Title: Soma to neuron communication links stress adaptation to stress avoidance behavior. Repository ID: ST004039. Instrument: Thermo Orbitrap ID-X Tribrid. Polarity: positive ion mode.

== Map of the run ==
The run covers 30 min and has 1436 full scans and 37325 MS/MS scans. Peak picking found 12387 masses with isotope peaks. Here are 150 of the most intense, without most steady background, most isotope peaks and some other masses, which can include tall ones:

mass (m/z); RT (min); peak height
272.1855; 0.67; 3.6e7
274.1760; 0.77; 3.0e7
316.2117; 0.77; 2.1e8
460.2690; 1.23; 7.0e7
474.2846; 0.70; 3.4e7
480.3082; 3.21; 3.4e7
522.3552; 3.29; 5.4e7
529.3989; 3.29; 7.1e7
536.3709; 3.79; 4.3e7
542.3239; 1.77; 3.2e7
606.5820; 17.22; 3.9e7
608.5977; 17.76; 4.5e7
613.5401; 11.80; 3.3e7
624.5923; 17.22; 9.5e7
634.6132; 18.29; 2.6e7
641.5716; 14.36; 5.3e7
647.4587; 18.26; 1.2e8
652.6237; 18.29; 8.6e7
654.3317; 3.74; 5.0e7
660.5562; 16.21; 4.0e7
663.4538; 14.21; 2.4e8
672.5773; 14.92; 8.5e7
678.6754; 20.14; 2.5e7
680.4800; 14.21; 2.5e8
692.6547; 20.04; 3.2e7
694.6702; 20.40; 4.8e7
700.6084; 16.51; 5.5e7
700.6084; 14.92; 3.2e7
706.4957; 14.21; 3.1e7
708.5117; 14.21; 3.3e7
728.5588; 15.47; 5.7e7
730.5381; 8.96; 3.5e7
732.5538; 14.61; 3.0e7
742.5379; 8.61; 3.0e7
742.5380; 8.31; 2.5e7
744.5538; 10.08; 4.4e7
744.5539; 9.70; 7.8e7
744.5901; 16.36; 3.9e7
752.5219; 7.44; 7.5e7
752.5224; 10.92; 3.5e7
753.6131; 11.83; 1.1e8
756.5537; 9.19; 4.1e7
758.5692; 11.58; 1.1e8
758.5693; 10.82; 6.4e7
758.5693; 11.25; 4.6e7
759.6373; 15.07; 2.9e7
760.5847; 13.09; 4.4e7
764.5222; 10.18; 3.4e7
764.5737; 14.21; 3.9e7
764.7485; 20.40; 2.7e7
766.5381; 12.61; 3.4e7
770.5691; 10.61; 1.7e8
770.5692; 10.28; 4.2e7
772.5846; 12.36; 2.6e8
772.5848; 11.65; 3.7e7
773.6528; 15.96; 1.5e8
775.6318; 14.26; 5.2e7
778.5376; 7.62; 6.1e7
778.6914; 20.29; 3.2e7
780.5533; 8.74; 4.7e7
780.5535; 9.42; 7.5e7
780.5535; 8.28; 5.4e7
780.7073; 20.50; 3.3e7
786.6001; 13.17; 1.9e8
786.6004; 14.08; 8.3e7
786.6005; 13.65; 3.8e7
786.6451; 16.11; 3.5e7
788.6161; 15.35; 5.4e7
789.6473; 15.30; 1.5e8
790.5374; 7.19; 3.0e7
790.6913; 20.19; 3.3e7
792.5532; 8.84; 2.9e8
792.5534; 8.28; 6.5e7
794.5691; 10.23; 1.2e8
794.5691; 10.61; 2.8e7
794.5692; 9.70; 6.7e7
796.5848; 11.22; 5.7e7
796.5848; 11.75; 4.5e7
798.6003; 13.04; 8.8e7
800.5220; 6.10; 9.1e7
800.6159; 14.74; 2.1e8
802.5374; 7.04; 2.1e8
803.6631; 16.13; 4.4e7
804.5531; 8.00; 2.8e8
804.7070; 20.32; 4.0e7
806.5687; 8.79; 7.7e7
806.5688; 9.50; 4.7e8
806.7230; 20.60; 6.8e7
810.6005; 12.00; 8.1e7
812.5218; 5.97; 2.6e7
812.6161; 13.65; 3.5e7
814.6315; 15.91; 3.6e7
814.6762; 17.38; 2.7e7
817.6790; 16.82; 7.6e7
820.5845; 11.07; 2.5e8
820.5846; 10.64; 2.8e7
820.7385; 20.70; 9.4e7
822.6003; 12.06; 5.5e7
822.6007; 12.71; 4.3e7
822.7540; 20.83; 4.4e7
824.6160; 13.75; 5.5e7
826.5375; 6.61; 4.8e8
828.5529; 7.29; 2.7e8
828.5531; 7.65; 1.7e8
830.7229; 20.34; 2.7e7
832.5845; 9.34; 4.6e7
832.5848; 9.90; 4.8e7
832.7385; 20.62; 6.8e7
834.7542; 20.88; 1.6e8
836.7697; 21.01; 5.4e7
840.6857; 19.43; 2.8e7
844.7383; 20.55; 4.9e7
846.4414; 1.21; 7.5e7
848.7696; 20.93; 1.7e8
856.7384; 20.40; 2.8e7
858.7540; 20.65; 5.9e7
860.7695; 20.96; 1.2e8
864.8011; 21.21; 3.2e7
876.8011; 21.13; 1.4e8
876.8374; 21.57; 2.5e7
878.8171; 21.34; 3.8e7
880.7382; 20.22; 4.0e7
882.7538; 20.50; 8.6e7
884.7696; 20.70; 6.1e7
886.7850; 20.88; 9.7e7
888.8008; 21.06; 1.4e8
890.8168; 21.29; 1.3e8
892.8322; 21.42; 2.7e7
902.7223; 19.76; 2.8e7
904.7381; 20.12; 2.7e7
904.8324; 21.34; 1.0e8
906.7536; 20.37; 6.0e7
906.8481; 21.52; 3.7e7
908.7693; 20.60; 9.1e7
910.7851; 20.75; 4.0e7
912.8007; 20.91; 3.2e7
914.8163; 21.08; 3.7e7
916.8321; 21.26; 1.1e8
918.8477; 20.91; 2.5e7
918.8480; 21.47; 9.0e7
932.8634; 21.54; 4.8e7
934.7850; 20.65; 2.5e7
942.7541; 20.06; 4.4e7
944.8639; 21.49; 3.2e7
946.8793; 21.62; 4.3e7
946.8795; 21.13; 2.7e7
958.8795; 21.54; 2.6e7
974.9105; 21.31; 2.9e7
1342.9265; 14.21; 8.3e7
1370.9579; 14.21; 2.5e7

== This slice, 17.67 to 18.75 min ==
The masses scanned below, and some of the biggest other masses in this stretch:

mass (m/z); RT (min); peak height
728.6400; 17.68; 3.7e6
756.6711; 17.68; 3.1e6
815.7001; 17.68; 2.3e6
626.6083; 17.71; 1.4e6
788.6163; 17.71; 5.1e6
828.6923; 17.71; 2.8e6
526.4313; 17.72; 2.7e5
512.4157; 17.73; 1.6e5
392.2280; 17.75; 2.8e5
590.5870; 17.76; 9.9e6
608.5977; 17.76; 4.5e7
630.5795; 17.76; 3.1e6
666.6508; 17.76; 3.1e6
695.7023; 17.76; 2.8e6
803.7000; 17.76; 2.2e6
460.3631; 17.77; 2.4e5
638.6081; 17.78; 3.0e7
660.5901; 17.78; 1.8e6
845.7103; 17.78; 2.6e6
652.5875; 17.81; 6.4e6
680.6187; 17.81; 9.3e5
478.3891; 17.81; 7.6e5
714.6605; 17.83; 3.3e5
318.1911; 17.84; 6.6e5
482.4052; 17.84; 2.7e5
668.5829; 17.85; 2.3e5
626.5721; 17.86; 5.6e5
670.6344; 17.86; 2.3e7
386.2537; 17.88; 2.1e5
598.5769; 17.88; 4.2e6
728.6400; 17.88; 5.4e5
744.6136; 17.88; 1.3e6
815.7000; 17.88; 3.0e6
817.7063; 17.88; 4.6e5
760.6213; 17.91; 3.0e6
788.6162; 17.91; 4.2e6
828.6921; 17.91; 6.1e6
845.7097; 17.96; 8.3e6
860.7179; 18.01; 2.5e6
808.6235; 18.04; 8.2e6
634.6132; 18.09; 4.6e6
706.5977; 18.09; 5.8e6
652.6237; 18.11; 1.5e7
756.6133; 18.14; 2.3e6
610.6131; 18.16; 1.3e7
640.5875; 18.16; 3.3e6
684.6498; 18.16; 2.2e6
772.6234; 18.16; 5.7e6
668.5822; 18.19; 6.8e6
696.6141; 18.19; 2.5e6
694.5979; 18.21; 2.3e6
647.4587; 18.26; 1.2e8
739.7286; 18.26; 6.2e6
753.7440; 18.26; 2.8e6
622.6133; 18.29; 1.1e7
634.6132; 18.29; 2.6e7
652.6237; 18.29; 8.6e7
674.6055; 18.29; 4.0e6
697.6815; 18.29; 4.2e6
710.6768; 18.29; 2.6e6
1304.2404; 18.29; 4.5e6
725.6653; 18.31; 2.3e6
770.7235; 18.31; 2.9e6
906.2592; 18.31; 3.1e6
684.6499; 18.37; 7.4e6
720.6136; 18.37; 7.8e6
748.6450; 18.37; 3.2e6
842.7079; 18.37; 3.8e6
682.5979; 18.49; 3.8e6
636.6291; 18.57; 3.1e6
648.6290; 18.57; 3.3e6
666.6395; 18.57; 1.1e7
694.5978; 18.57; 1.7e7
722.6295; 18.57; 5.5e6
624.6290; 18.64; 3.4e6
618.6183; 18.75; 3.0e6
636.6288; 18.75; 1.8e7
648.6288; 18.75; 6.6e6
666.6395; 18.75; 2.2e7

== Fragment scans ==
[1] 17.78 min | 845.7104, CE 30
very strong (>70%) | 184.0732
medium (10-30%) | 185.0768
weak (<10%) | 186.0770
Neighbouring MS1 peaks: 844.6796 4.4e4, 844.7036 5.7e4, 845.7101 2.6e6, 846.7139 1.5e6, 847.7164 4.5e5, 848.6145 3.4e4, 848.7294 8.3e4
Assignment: The ion is C48H98N2O7P+.
Annotated peaks:
184.0732 = C5H15NO4P+

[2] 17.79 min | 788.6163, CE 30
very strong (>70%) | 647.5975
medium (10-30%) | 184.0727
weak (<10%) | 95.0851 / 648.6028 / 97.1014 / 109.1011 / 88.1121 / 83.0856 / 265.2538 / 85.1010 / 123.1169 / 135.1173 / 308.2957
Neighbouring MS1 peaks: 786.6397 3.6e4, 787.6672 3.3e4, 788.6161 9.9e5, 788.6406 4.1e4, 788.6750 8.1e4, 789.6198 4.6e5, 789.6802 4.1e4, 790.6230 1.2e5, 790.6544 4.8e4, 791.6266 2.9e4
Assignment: The ion is C44H87NO8P+. Class: Glycerophospholipids.
Annotated peaks:
83.0856 = C6H11+
88.1121 = C5H14N+
95.0851 = C7H11+
97.1014 = C7H13+
109.1011 = C8H13+
184.0727 = C5H15NO4P+
647.5975 = C42H79O4+

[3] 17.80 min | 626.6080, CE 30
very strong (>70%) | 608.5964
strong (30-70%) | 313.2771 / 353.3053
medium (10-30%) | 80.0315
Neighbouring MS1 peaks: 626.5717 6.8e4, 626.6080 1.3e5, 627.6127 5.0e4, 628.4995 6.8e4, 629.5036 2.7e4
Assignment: The ion is C39H80NO4+. Class: Sphingolipids.
Annotated peaks:
608.5964 = C39H78NO3+ (loss of H2O)

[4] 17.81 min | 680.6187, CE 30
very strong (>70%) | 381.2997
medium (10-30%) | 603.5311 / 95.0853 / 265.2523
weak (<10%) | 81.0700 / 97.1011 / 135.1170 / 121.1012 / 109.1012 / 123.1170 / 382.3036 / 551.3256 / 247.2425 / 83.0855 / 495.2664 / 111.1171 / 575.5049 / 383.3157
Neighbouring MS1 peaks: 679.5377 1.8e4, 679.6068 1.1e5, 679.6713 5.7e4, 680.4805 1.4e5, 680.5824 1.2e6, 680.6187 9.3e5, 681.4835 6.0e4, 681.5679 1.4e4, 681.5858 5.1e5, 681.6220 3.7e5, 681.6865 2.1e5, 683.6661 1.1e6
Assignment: Ion formula probably C42H82NO5+.
Annotated peaks:
81.0700 = C6H9+
95.0853 = C7H11+
97.1011 = C7H13+
109.1012 = C8H13+
121.1012 = C9H13+
123.1170 = C9H15+
135.1170 = C10H15+
247.2425 = C18H31+
265.2523 = C18H33O+
381.2997 = C23H41O4+

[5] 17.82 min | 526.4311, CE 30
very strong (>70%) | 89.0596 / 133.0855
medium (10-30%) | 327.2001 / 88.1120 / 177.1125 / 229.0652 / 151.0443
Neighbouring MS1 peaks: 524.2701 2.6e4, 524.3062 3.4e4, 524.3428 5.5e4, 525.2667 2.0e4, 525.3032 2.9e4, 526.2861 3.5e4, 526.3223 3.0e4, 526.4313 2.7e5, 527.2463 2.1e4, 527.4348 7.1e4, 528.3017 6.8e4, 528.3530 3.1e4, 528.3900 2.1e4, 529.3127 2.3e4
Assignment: The ion is C27H60NO8+. Class: Organooxygen compounds.
Annotated peaks:
327.2001 = C14H31O8+

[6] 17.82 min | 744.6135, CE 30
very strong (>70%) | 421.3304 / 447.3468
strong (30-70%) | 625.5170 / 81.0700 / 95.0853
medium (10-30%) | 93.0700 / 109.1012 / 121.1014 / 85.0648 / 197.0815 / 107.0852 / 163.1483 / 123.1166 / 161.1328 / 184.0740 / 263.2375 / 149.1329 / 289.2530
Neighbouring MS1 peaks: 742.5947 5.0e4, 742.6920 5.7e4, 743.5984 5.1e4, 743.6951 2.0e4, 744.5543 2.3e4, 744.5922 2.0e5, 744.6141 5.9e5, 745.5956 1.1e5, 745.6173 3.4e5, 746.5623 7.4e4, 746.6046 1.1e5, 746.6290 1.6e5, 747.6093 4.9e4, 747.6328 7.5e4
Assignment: Ion formula probably C46H82NO6+.
Annotated peaks:
81.0700 = C6H9+
85.0648 = C5H9O+
93.0700 = C7H9+
95.0853 = C7H11+
107.0852 = C8H11+
109.1012 = C8H13+
121.1014 = C9H13+
123.1166 = C9H15+
149.1329 = C11H17+
161.1328 = C12H17+
163.1483 = C12H19+
197.0815 = C10H13O4+
289.2530 = C20H33O+
421.3304 = C26H45O4+
447.3468 = C28H47O4+
625.5170 = C41H69O4+

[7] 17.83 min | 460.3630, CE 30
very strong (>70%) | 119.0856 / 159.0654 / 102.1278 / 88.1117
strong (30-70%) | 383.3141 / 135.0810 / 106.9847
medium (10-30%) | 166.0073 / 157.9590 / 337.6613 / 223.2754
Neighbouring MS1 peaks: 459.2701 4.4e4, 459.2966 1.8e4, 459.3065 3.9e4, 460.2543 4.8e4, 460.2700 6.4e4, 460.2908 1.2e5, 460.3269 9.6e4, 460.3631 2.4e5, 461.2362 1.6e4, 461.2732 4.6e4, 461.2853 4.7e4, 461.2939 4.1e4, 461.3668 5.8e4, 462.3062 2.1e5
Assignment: The ion is C25H50NO6+.
Annotated peaks:
119.0856 = C9H11+
135.0810 = C9H11O+
159.0654 = C7H11O4+
383.3141 = C23H43O4+ (loss of C2H7NO2)

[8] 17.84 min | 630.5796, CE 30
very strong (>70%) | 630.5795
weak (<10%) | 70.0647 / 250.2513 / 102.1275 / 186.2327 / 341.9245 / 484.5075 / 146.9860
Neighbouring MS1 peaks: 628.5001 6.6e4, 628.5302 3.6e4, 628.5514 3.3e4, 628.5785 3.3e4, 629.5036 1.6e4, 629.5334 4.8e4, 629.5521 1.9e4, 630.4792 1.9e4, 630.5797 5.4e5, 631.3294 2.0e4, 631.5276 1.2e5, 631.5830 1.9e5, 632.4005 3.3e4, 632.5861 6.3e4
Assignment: [M+Na]+ of Cer 39:1;O2, C39H77NO3. Another ion of the same compound would help confirm this.
Annotated peaks:
70.0647 = C4H8N+
102.1275 = C6H16N+
484.5075 = C31H66NO2+
630.5795 = C39H77NNaO3+ (precursor)

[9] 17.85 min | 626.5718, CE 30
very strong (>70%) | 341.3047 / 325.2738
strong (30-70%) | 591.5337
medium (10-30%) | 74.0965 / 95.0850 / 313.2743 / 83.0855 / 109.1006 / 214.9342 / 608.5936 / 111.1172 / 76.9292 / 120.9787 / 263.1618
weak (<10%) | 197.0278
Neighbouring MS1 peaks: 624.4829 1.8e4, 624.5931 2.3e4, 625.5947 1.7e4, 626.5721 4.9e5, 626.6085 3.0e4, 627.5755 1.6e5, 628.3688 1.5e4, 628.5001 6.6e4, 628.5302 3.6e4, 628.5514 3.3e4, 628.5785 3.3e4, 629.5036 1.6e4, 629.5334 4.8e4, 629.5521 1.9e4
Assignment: The ion is C38H76NO5+. Class: Glycerolipids.
Annotated peaks:
83.0855 = C6H11+
95.0850 = C7H11+
109.1006 = C8H13+
111.1172 = C8H15+
325.2738 = C20H37O3+
341.3047 = C21H41O3+
591.5337 = C38H71O4+ (loss of H2O + NH3)

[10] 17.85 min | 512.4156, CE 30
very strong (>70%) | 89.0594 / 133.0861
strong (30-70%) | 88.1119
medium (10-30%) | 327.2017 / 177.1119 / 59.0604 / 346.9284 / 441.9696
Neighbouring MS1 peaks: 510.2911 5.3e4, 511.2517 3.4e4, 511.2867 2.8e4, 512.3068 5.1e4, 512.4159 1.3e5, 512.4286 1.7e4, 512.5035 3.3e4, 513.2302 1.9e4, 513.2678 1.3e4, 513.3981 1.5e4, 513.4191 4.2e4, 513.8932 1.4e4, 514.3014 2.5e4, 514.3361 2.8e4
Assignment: The ion is C26H58NO8+. Class: Organooxygen compounds.
Annotated peaks:
89.0594 = C4H9O2+
133.0861 = C6H13O3+
177.1119 = C8H17O4+
327.2017 = C14H31O8+

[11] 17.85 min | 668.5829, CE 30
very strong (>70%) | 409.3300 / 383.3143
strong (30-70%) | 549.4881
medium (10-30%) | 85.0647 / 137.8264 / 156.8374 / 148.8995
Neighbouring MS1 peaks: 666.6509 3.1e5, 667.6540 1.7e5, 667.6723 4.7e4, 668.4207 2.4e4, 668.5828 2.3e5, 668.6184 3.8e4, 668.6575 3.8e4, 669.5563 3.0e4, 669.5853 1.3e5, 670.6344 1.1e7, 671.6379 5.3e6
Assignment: The ion is C40H78NO6+. Class: Glycerolipids.
Annotated peaks:
85.0647 = C5H9O+
383.3143 = C23H43O4+
409.3300 = C25H45O4+
549.4881 = C35H65O4+

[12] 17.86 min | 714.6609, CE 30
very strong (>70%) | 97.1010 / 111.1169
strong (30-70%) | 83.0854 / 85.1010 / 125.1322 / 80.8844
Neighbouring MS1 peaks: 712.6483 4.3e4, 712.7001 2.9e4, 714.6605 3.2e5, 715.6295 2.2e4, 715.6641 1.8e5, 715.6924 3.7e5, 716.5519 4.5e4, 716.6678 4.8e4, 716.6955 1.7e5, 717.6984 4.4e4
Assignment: Level 4: C43H84O6 | [M+NH4]+.
Annotated peaks:
83.0854 = C6H11+
85.1010 = C6H13+
97.1010 = C7H13+
111.1169 = C8H15+
125.1322 = C9H17+

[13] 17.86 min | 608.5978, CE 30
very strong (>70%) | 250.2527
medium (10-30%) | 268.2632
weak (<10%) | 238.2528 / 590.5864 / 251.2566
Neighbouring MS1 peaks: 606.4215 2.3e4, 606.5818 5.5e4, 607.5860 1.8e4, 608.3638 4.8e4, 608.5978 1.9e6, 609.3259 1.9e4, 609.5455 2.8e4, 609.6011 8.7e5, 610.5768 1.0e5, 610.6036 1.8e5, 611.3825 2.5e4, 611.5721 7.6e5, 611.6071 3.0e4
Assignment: Comes out with scan 8, and the two masses fit one molecule, C39H77NO3, as [M+Na]+ there and [M+H]+ here. The ion is then C39H78NO3+.
Annotated peaks:
238.2528 = C16H32N+
250.2527 = C17H32N+
268.2632 = C17H34NO+
590.5864 = C39H76NO2+ (loss of H2O)

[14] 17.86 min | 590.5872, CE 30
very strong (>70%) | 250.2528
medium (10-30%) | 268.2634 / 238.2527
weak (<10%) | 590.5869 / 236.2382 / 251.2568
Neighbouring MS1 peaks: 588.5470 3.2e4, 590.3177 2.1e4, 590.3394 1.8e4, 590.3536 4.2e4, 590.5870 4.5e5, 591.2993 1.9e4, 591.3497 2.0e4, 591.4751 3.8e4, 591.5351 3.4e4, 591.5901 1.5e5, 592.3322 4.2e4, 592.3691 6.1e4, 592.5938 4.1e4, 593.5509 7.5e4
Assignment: The ion is C39H76NO2+. Class: Sphingolipids.
Annotated peaks:
238.2527 = C16H32N+
250.2528 = C17H32N+
268.2634 = C17H34NO+
590.5869 = C39H76NO2+ (precursor)

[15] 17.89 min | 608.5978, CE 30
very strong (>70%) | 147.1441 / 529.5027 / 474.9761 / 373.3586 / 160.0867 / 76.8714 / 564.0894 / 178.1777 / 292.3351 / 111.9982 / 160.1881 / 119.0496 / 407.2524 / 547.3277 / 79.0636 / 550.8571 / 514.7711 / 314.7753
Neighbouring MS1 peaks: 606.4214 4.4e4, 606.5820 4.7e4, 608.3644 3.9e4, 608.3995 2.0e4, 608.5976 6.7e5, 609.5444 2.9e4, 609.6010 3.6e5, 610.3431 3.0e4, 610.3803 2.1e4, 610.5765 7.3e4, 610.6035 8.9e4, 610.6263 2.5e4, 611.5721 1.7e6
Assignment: Elutes with scan 8, and the two masses fit one molecule, C39H77NO3, as [M+Na]+ there and [M+H]+ here. The ion is then C39H78NO3+.

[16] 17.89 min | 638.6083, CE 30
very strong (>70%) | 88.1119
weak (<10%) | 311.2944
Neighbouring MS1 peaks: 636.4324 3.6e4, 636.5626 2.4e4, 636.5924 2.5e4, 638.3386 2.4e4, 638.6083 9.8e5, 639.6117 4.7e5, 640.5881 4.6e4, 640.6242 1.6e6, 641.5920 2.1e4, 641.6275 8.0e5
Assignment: Ion formula probably C40H80NO4+.
Annotated peaks:
88.1119 = C5H14N+
311.2944 = C20H39O2+

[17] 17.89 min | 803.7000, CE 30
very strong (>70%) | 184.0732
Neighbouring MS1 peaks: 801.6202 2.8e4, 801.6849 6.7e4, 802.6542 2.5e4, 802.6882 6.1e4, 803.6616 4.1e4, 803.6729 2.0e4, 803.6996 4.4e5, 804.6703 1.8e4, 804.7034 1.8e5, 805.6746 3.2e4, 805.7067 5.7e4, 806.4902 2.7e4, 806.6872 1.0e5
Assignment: Lipid: SM 41:0;O2 (C46H95N2O6P, [M+H]+).
Annotated peaks:
184.0732 = C5H15NO4P+

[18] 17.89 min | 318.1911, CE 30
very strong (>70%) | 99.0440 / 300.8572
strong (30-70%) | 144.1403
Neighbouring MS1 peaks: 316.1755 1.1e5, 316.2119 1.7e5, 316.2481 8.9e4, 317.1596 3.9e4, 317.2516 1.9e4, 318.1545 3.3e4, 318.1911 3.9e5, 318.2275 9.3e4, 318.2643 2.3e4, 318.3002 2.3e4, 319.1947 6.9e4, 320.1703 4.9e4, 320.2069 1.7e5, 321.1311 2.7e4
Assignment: The ion is C15H28NO6+. A better scan would help confirm this.

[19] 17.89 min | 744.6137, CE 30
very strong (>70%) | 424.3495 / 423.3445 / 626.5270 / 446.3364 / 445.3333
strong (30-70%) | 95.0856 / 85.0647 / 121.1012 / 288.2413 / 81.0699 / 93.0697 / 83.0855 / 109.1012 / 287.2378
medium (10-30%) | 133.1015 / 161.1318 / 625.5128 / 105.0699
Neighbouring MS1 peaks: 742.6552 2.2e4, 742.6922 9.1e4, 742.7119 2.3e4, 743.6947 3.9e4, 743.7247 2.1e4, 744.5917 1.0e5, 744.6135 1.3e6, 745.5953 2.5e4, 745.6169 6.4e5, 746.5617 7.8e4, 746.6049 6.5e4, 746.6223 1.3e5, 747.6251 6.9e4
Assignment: Ion formula probably C46H82NO6+.
Annotated peaks:
81.0699 = C6H9+
83.0855 = C6H11+
85.0647 = C5H9O+
93.0697 = C7H9+
95.0856 = C7H11+
105.0699 = C8H9+
109.1012 = C8H13+
121.1012 = C9H13+
133.1015 = C10H13+
161.1318 = C12H17+
626.5270 = C44H68NO+

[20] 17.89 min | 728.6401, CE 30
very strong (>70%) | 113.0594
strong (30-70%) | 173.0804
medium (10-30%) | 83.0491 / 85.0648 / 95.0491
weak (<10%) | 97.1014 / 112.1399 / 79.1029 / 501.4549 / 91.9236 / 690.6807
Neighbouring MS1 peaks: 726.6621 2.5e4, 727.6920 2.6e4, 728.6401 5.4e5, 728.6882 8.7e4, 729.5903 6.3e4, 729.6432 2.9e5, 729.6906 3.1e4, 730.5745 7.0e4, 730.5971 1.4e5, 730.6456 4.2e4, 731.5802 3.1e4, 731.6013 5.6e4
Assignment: Likely formula C43H82O7 ([M+NH4]+, ion C43H86NO7+).
Annotated peaks:
83.0491 = C5H7O+
85.0648 = C5H9O+
95.0491 = C6H7O+
97.1014 = C7H13+
113.0594 = C6H9O2+
173.0804 = C8H13O4+

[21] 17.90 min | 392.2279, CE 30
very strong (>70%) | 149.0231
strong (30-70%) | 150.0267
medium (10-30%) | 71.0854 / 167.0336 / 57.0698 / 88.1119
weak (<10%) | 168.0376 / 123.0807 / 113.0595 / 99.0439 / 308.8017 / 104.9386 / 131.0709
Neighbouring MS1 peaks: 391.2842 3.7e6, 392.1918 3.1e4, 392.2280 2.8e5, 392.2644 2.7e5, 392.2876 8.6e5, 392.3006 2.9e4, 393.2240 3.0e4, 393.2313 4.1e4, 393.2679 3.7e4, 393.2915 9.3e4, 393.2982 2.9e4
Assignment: Ion formula probably C18H34NO8+. This spectrum alone may not be enough to confirm it. The spectrum may be mixed.
Annotated peaks:
57.0698 = C4H9+
71.0854 = C5H11+
149.0231 = C8H5O3+
167.0336 = C8H7O4+

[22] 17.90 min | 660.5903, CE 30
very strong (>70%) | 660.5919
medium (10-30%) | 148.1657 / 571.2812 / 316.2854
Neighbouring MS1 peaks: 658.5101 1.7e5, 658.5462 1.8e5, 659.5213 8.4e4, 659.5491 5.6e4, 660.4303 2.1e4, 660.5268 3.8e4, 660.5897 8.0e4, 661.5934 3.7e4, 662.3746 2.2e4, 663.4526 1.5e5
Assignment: Ion formula probably C40H79NNaO4+. Another ion of the same compound would help confirm this.

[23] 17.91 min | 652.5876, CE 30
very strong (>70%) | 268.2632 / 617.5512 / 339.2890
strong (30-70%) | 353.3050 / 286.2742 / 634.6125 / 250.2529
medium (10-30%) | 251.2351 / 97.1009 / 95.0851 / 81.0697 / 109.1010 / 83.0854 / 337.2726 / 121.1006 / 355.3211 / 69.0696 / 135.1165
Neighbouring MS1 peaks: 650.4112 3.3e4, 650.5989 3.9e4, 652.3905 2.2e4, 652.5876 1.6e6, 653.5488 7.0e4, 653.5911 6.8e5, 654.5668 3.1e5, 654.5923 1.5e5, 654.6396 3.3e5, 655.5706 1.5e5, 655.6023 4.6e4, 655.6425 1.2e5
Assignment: The ion is C40H78NO5+.
Annotated peaks:
69.0696 = C5H9+
81.0697 = C6H9+
83.0854 = C6H11+
95.0851 = C7H11+
97.1009 = C7H13+
109.1010 = C8H13+
121.1006 = C9H13+
135.1165 = C10H15+
250.2529 = C17H32N+
268.2632 = C17H34NO+
286.2742 = C17H36NO2+
337.2726 = C21H37O3+
339.2890 = C21H39O3+
353.3050 = C22H41O3+

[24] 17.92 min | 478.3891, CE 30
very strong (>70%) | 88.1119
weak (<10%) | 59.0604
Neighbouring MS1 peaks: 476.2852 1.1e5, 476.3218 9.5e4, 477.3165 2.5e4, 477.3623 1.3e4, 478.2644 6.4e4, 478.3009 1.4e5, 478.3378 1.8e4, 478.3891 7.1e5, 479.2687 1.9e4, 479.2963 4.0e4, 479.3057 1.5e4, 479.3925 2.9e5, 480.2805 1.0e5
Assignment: Ion formula probably C29H52NO4+.
Annotated peaks:
88.1119 = C5H14N+

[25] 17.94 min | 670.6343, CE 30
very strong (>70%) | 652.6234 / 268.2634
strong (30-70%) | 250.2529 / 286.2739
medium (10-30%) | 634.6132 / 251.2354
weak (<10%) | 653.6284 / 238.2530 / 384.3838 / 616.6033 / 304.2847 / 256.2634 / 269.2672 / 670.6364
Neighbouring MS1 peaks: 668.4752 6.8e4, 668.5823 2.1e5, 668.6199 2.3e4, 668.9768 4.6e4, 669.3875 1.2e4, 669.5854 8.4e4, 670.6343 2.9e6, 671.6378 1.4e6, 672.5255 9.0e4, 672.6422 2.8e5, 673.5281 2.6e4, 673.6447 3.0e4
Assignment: Likely formula C41H83NO5 ([M+H]+, ion C41H84NO5+).
Annotated peaks:
238.2530 = C16H32N+
250.2529 = C17H32N+
256.2634 = C16H34NO+
268.2634 = C17H34NO+
286.2739 = C17H36NO2+
304.2847 = C17H38NO3+
384.3838 = C24H50NO2+
616.6033 = C41H78NO2+ (loss of 3 H2O)
634.6132 = C41H80NO3+ (loss of 2 H2O)
652.6234 = C41H82NO4+ (loss of H2O)
670.6364 = C41H84NO5+ (precursor)

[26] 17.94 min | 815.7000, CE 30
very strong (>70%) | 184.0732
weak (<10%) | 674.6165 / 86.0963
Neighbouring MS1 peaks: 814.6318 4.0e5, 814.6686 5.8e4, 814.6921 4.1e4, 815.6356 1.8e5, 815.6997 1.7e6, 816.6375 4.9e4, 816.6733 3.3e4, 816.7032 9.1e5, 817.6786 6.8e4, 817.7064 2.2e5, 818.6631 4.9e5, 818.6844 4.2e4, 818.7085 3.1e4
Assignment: [M+H]+ of SM 42:1;O2, C47H95N2O6P (rule-based lipid annotation). Only the total of carbons and double bonds is known.
Annotated peaks:
184.0732 = C5H15NO4P+

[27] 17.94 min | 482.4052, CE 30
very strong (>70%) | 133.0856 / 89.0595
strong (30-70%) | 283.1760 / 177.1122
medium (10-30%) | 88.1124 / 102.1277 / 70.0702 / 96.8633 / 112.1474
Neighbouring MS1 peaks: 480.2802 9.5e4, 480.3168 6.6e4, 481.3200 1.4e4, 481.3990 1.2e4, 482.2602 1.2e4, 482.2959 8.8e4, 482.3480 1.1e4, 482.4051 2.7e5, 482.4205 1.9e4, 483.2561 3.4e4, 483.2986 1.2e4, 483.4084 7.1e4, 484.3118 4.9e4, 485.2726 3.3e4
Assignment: The ion is C25H56NO7+. Class: Organooxygen compounds.

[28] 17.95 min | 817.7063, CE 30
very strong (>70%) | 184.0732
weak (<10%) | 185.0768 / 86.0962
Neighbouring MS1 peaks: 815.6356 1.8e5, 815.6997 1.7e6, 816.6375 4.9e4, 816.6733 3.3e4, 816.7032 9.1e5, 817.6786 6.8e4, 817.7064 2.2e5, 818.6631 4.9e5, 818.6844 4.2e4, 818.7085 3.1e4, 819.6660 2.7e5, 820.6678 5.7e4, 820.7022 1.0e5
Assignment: A weak lead: SM 42:1;O2, C47H95N2O6P, [M+H]+. What was isolated is the M+2 isotope of that ion.

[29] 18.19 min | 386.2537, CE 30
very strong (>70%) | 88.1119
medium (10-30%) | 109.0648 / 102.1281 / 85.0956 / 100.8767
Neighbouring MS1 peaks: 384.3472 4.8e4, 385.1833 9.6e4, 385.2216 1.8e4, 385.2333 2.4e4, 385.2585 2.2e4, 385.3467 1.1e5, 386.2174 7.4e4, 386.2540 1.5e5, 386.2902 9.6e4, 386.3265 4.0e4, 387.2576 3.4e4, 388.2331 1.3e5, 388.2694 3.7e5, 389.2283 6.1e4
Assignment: Ion formula probably C20H36NO6+. The spectrum may be mixed.
Annotated peaks:
88.1119 = C5H14N+
102.1281 = C6H16N+
109.0648 = C7H9O+

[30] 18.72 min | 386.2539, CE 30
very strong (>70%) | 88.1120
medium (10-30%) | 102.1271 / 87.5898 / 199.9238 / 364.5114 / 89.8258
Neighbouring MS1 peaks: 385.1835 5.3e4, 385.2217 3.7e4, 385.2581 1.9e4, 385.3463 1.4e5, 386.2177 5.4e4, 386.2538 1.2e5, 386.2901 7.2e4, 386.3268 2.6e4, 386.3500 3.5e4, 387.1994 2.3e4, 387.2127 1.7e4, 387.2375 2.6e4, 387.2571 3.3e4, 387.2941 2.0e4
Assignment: Ion formula probably C20H36NO6+. A better scan would help confirm this. The spectrum may be mixed.
Annotated peaks:
88.1120 = C5H14N+
102.1271 = C6H16N+

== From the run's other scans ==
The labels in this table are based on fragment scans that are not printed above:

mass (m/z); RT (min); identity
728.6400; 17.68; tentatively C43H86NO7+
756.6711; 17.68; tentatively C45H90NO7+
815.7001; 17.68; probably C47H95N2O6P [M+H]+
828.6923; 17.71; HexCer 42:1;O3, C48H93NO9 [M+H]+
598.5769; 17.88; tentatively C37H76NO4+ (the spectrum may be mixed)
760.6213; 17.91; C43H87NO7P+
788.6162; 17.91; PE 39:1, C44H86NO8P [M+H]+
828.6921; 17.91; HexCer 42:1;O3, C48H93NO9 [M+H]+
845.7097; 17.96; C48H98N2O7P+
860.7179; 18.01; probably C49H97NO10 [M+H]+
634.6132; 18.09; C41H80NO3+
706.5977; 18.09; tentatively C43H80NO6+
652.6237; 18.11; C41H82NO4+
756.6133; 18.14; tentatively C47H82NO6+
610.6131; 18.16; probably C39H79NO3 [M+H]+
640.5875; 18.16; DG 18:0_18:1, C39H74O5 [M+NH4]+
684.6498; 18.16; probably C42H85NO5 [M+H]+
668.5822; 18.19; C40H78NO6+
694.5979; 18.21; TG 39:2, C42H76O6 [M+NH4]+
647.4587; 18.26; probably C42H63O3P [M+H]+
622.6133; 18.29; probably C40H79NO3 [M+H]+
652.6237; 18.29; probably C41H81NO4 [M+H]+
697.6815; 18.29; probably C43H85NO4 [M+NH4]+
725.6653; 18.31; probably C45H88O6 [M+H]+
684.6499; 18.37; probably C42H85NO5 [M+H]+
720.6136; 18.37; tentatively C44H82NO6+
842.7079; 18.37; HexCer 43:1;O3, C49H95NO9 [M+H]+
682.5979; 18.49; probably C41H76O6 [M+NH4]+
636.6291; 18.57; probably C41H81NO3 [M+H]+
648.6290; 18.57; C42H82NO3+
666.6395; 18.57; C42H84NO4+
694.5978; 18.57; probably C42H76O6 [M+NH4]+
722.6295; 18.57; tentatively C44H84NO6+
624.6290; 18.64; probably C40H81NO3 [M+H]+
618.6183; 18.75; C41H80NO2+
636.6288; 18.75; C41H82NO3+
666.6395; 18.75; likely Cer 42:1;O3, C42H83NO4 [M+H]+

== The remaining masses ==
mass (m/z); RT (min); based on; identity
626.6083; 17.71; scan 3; C39H80NO4+
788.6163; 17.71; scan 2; C44H87NO8P+
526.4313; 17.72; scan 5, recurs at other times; C27H60NO8+ (perhaps background, or a peak's tail)
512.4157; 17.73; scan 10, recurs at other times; C26H58NO8+ (perhaps background, or a peak's tail)
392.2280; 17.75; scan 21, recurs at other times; tentatively C18H34NO8+ (the spectrum may be mixed) (perhaps background, or a peak's tail)
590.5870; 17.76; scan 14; C39H76NO2+
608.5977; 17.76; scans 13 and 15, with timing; probably [M+H]+ of the molecule that gives 630.5795 (likely Cer 39:1;O2)
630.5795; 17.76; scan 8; likely Cer 39:1;O2, C39H77NO3 [M+Na]+
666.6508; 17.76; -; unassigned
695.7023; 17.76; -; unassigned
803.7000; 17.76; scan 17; SM 41:0;O2, C46H95N2O6P [M+H]+
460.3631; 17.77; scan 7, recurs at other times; C25H50NO6+ (perhaps background, or a peak's tail)
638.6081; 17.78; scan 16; tentatively C40H80NO4+
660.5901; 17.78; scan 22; tentatively C40H79NNaO4+
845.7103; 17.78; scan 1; C48H98N2O7P+
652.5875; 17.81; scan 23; C40H78NO5+
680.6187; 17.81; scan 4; tentatively C42H82NO5+
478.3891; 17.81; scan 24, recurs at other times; tentatively C29H52NO4+ (perhaps background, or a peak's tail)
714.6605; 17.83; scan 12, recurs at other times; probably C43H84O6 [M+NH4]+ (perhaps background, or a peak's tail)
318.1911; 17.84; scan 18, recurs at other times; probably C15H28NO6+ (perhaps background, or a peak's tail)
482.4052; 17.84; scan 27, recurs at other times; C25H56NO7+ (perhaps background, or a peak's tail)
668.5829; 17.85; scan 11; C40H78NO6+
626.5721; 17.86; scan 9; C38H76NO5+
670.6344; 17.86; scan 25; probably C41H83NO5 [M+H]+
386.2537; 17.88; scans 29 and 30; tentatively C20H36NO6+ (the spectrum may be mixed)
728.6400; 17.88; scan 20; probably C43H82O7 [M+NH4]+
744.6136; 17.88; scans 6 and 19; tentatively C46H82NO6+
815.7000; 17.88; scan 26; SM 42:1;O2, C47H95N2O6P [M+H]+
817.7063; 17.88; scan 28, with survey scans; probably an isotope peak of 815.7000
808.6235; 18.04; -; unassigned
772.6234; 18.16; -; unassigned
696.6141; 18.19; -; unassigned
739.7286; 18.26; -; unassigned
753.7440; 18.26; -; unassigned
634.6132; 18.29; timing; probably [M+H-H2O]+ of the molecule that gives 652.6237 (C41H81NO4)
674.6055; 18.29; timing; probably [M+Na]+ of the molecule that gives 652.6237 (C41H81NO4)
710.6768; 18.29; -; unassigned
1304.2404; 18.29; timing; probably [2M+H]+ of the molecule that gives 652.6237 (C41H81NO4)
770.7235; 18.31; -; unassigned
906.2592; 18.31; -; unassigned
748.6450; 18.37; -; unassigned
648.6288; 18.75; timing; probably [M+H-H2O]+ of the molecule that gives 666.6395 (likely Cer 42:1;O3)

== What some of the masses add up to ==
- At 17.76 min, 2 masses probably come from one molecule, likely Cer 39:1;O2 (C39H77NO3): 630.5795 [M+Na]+ and 608.5977 [M+H]+.
- At 18.29 min, 4 masses probably come from one molecule, C41H81NO4: 652.6237 [M+H]+, 674.6055 [M+Na]+, 634.6132 [M+H-H2O]+ and 1304.2404 [2M+H]+.
- At 18.75 min, 2 masses probably come from one molecule, likely Cer 42:1;O3 (C42H83NO4): 666.6395 [M+H]+ and 648.6288 [M+H-H2O]+.